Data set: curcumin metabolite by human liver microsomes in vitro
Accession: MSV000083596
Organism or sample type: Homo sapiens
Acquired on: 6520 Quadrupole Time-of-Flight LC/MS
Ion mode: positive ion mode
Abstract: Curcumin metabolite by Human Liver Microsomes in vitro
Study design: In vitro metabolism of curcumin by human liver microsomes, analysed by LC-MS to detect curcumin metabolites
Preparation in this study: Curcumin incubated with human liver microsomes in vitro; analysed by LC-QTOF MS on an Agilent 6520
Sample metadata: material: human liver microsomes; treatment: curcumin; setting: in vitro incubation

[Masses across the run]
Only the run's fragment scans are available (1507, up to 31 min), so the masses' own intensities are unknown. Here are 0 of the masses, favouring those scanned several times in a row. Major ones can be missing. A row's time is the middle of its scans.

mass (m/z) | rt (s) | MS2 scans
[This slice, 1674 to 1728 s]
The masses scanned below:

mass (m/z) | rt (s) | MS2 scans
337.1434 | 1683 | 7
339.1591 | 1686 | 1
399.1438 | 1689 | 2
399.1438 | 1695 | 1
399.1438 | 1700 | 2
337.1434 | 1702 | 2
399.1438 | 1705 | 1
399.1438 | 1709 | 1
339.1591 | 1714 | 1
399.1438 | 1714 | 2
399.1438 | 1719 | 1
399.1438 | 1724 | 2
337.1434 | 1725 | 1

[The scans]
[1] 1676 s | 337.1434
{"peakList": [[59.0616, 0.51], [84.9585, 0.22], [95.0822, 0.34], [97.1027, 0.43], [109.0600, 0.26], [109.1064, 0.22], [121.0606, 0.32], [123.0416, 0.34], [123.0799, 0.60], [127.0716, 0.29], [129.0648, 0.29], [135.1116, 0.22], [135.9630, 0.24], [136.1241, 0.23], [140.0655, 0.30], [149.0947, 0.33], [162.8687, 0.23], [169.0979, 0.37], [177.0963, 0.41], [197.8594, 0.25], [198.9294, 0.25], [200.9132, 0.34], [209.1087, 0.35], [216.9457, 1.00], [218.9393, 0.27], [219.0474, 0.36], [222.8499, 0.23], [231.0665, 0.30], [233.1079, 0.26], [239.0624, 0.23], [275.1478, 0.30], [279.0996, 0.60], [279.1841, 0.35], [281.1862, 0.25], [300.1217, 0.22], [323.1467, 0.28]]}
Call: Fragments with one fitting formula: 135.1116 C5H15N2O2+, 129.0648 C5H9N2O2+. Formula: undetermined. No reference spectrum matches.

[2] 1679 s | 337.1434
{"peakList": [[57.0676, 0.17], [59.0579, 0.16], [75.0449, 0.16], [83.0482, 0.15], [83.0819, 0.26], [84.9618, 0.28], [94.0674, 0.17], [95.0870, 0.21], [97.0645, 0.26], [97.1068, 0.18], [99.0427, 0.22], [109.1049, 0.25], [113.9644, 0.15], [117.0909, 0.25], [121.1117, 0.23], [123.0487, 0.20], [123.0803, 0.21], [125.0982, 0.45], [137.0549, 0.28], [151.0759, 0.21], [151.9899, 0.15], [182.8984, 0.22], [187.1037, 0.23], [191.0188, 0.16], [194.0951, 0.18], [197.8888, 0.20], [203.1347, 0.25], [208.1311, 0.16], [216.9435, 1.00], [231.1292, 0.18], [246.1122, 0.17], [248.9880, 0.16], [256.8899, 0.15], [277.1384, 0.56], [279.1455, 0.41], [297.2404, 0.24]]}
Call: Fragments with one fitting formula: 151.0759 C9H11O2+, 117.0909 C6H13O2+. Formula: undetermined. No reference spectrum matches.

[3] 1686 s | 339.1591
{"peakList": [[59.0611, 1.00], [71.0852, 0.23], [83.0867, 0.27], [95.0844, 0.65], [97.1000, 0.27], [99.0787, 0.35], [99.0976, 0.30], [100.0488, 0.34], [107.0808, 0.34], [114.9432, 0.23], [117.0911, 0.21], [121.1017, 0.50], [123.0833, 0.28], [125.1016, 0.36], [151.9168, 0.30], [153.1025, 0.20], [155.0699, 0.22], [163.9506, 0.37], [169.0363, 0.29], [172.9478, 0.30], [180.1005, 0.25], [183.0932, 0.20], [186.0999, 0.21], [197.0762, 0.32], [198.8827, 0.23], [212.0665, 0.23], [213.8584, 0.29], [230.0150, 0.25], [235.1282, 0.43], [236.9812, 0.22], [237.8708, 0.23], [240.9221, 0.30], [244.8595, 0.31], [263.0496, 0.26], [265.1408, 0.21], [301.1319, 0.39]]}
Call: Fragments with one fitting formula: 153.1025 C8H13N2O+, 121.1017 C9H13+, 117.0911 C6H13O2+, 107.0808 C3H11N2O2+, 97.1000 C7H13+, 95.0844 C7H11+, 71.0852 C5H11+, 59.0611 C2H7N2+. Formula: undetermined. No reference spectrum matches.

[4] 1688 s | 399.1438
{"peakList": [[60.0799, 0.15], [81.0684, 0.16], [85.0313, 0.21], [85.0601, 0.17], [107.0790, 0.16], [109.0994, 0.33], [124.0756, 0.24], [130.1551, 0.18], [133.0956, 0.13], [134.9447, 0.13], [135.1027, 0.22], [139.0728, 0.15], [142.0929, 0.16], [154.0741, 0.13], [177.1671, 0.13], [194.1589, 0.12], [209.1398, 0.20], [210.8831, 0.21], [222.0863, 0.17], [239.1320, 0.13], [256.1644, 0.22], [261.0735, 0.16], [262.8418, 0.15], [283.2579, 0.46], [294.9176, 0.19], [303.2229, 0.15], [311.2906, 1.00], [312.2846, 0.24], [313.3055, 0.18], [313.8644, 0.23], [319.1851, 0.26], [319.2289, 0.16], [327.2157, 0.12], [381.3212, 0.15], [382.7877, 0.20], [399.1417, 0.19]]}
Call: Precursor loses SO3 to 319.1851. Fragments with one fitting formula: 124.0756 C7H10NO+, 60.0799 C3H10N+. Formula: undetermined. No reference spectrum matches.

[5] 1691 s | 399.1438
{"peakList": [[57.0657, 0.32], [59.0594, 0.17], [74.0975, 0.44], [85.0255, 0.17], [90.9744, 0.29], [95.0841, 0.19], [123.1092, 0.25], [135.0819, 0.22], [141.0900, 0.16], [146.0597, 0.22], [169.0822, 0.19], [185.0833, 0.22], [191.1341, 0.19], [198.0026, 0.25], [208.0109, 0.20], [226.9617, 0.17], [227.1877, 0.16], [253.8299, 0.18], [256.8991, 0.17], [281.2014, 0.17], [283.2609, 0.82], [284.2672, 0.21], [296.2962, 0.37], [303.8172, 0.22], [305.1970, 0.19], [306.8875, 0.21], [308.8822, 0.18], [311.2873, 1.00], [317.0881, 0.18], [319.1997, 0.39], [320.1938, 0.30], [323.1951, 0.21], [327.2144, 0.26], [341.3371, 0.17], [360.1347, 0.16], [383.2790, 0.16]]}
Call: Fragments with one fitting formula: 59.0594 C2H7N2+. Formula: undetermined. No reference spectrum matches.

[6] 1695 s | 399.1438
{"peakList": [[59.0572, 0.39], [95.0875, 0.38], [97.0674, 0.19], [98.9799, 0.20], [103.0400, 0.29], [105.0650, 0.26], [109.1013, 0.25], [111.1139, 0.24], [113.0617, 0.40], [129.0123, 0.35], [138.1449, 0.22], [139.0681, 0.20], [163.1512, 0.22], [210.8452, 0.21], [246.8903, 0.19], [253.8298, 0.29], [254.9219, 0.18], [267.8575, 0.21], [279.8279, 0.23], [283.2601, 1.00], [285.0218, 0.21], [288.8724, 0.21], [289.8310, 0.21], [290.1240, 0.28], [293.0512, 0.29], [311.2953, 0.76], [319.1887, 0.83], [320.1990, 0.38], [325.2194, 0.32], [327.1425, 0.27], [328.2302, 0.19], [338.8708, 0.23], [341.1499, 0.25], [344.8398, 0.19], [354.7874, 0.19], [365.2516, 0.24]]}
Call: Fragments with one fitting formula: 109.1013 C8H13+, 105.0650 C3H9N2O2+. Formula: undetermined. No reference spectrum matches.

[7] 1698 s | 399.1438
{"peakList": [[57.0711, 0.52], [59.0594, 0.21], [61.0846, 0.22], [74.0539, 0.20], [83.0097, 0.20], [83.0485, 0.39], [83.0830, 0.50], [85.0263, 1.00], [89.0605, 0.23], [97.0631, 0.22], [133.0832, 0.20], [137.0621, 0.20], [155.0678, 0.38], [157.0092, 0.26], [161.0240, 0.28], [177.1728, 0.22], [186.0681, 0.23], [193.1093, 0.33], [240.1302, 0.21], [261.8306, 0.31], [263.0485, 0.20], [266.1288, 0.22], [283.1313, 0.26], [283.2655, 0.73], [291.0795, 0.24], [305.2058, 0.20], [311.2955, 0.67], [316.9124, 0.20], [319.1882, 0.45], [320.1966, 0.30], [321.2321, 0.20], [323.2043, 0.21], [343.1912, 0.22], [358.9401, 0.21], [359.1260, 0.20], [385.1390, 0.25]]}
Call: Tentative composition C22H23O7+. A better scan would help confirm this. Much of the strong signal is not assigned to this ion.

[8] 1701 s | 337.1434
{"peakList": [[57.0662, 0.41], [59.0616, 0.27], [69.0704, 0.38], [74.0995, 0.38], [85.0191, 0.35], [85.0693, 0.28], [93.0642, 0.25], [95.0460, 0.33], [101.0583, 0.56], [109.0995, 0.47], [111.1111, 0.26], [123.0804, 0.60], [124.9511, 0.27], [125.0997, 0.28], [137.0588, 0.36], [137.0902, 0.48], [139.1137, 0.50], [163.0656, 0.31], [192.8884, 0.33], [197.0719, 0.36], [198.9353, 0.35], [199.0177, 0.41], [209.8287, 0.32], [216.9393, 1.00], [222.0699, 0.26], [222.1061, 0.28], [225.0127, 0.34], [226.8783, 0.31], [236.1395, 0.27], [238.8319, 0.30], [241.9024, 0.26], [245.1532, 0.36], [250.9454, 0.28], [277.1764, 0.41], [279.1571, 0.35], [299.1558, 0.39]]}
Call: Fragments with one fitting formula: 69.0704 C5H9+. Formula: undetermined. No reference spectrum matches.

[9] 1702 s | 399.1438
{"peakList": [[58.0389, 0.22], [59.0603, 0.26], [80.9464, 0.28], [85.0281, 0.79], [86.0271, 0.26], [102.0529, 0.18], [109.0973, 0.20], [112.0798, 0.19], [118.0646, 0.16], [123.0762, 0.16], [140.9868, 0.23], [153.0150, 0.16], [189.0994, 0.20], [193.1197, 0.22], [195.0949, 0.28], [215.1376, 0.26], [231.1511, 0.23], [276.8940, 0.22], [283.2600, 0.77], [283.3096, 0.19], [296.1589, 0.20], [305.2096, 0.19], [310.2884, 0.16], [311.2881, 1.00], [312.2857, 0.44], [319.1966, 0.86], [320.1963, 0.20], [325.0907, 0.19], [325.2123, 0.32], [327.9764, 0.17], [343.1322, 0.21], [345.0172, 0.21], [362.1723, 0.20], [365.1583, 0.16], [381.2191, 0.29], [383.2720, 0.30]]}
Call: Tentative composition C22H23O7+. A better scan would help confirm this. Much of the strong signal is not assigned to this ion.

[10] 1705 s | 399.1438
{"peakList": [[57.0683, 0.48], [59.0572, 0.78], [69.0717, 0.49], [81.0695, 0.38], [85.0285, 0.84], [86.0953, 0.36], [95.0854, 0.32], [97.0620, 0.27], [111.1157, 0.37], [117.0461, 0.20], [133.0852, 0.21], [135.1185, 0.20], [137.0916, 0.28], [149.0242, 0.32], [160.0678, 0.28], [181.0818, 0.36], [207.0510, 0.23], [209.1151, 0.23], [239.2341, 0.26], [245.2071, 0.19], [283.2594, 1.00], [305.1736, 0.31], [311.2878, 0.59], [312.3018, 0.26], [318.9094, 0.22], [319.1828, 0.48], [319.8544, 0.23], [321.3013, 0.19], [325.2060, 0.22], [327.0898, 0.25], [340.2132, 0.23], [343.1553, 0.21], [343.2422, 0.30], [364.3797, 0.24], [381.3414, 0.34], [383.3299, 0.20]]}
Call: Fragments with one fitting formula: 111.1157 C8H15+, 95.0854 C7H11+, 86.0953 C5H12N+, 85.0285 C4H5O2+, 81.0695 C6H9+. Formula: undetermined. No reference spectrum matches.

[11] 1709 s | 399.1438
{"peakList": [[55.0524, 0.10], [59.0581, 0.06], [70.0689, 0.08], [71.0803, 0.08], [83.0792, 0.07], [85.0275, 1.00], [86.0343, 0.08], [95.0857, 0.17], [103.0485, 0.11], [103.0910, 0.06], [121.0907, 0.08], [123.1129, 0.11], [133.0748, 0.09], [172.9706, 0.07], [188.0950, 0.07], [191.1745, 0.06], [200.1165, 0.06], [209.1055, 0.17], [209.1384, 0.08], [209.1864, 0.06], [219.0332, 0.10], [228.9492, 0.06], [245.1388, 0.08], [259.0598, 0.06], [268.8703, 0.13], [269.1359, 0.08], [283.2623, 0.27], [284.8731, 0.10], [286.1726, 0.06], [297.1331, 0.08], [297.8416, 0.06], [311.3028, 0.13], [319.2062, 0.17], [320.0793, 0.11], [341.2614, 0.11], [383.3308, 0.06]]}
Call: Tentative composition C22H23O7+. Much of the strong signal is not assigned to this ion.

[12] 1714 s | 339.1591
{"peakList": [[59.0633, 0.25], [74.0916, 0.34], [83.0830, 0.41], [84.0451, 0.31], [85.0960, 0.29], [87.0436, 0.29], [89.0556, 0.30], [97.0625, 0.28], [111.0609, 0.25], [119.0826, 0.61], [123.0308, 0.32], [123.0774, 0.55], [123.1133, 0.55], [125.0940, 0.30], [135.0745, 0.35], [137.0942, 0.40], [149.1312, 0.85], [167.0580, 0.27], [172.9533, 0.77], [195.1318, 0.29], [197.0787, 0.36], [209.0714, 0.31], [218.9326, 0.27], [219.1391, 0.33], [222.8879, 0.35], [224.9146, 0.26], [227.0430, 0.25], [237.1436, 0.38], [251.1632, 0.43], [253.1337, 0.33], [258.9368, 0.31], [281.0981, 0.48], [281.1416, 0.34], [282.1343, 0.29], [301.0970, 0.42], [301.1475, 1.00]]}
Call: Fragments with one fitting formula: 149.1312 C11H17+, 87.0436 C4H7O2+, 84.0451 C4H6NO+. Formula: undetermined. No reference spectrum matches.

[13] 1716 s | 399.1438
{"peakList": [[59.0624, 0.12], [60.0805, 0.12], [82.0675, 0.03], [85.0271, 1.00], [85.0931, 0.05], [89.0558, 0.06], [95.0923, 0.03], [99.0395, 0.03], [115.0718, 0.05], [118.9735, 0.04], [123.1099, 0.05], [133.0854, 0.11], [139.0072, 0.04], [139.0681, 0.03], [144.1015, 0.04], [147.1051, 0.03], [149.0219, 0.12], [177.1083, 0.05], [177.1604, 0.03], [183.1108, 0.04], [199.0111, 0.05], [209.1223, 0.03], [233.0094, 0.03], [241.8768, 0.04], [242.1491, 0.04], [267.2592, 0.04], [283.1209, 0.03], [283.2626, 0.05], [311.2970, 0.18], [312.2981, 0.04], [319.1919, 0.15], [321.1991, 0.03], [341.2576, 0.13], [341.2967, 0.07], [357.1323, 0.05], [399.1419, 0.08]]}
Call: Tentative composition C22H23O7+. A better scan would help confirm this.

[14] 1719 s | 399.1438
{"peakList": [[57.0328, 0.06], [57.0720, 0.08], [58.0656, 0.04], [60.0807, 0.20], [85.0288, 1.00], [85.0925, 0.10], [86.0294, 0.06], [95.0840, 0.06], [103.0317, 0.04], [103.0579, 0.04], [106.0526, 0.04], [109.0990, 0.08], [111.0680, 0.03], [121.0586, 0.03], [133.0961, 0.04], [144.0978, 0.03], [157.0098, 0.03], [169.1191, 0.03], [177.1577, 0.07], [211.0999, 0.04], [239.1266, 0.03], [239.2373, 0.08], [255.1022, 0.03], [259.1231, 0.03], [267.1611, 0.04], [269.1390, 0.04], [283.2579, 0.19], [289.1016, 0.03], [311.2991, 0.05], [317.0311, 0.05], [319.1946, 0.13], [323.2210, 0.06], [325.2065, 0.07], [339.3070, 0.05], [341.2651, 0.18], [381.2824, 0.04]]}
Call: Tentative composition C22H23O7+. Confidence 0.74.
Peaks: m/z 57.0328 C3H5O+; m/z 85.0288 C4H5O2+

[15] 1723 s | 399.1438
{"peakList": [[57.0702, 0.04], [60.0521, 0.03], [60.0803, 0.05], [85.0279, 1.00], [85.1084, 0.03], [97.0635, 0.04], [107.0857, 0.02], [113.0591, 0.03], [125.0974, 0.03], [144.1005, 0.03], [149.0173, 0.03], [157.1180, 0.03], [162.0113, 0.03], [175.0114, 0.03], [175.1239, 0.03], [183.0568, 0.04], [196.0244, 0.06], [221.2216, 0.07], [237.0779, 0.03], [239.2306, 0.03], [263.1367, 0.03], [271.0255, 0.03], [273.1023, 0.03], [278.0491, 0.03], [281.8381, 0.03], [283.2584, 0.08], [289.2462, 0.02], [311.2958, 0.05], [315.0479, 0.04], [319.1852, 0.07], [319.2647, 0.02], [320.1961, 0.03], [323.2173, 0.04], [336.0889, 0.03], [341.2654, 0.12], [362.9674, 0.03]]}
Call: Tentative composition C22H23O7+. Confidence 0.80.
Peaks: m/z 85.0279 C4H5O2+

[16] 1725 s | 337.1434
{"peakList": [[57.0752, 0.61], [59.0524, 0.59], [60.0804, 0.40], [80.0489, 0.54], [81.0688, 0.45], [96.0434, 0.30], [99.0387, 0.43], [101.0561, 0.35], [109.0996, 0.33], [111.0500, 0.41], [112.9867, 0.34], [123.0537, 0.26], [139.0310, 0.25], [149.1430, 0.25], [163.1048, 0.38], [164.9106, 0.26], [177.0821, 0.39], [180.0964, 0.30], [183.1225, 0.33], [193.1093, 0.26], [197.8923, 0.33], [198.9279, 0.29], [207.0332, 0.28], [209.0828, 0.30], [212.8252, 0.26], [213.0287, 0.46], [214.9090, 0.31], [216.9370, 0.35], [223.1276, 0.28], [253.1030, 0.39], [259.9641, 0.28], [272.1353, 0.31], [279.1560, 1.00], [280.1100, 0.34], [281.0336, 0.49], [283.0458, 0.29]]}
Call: Fragments with one fitting formula: 81.0688 C6H9+, 80.0489 C5H6N+, 60.0804 C3H10N+. Formula: undetermined. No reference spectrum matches.

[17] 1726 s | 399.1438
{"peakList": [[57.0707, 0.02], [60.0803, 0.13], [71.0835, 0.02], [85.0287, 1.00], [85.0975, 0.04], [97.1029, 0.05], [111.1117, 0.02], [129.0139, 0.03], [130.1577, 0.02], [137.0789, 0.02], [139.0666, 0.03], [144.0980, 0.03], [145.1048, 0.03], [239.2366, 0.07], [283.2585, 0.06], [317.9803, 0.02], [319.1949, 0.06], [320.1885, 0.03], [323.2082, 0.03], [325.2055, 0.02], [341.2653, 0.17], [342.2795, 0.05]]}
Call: Tentative composition C22H23O7+. A better scan would help confirm this. Confidence 0.79.
Peaks: m/z 85.0287 C4H5O2+

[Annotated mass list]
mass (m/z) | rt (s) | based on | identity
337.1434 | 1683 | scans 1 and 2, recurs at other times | no label (perhaps background, or a peak's tail)
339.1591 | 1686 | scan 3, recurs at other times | no label (perhaps background, or a peak's tail)
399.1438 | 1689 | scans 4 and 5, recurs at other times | no label (perhaps background, or a peak's tail)
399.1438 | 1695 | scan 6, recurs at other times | no label (perhaps background, or a peak's tail)
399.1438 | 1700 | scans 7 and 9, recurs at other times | tentatively C22H23O7+ (the spectrum may be mixed) (perhaps background, or a peak's tail)
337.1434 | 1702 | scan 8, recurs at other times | no label (perhaps background, or a peak's tail)
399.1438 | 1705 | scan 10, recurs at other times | no label (perhaps background, or a peak's tail)
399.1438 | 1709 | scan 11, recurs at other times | tentatively C22H23O7+ (the spectrum may be mixed) (perhaps background, or a peak's tail)
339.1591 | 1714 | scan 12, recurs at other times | no label (perhaps background, or a peak's tail)
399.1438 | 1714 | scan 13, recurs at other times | tentatively C22H23O7+ (perhaps background, or a peak's tail)
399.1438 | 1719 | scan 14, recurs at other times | tentatively C22H23O7+ (perhaps background, or a peak's tail)
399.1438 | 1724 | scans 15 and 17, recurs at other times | tentatively C22H23O7+ (perhaps background, or a peak's tail)
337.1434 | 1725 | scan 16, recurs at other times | no label (perhaps background, or a peak's tail)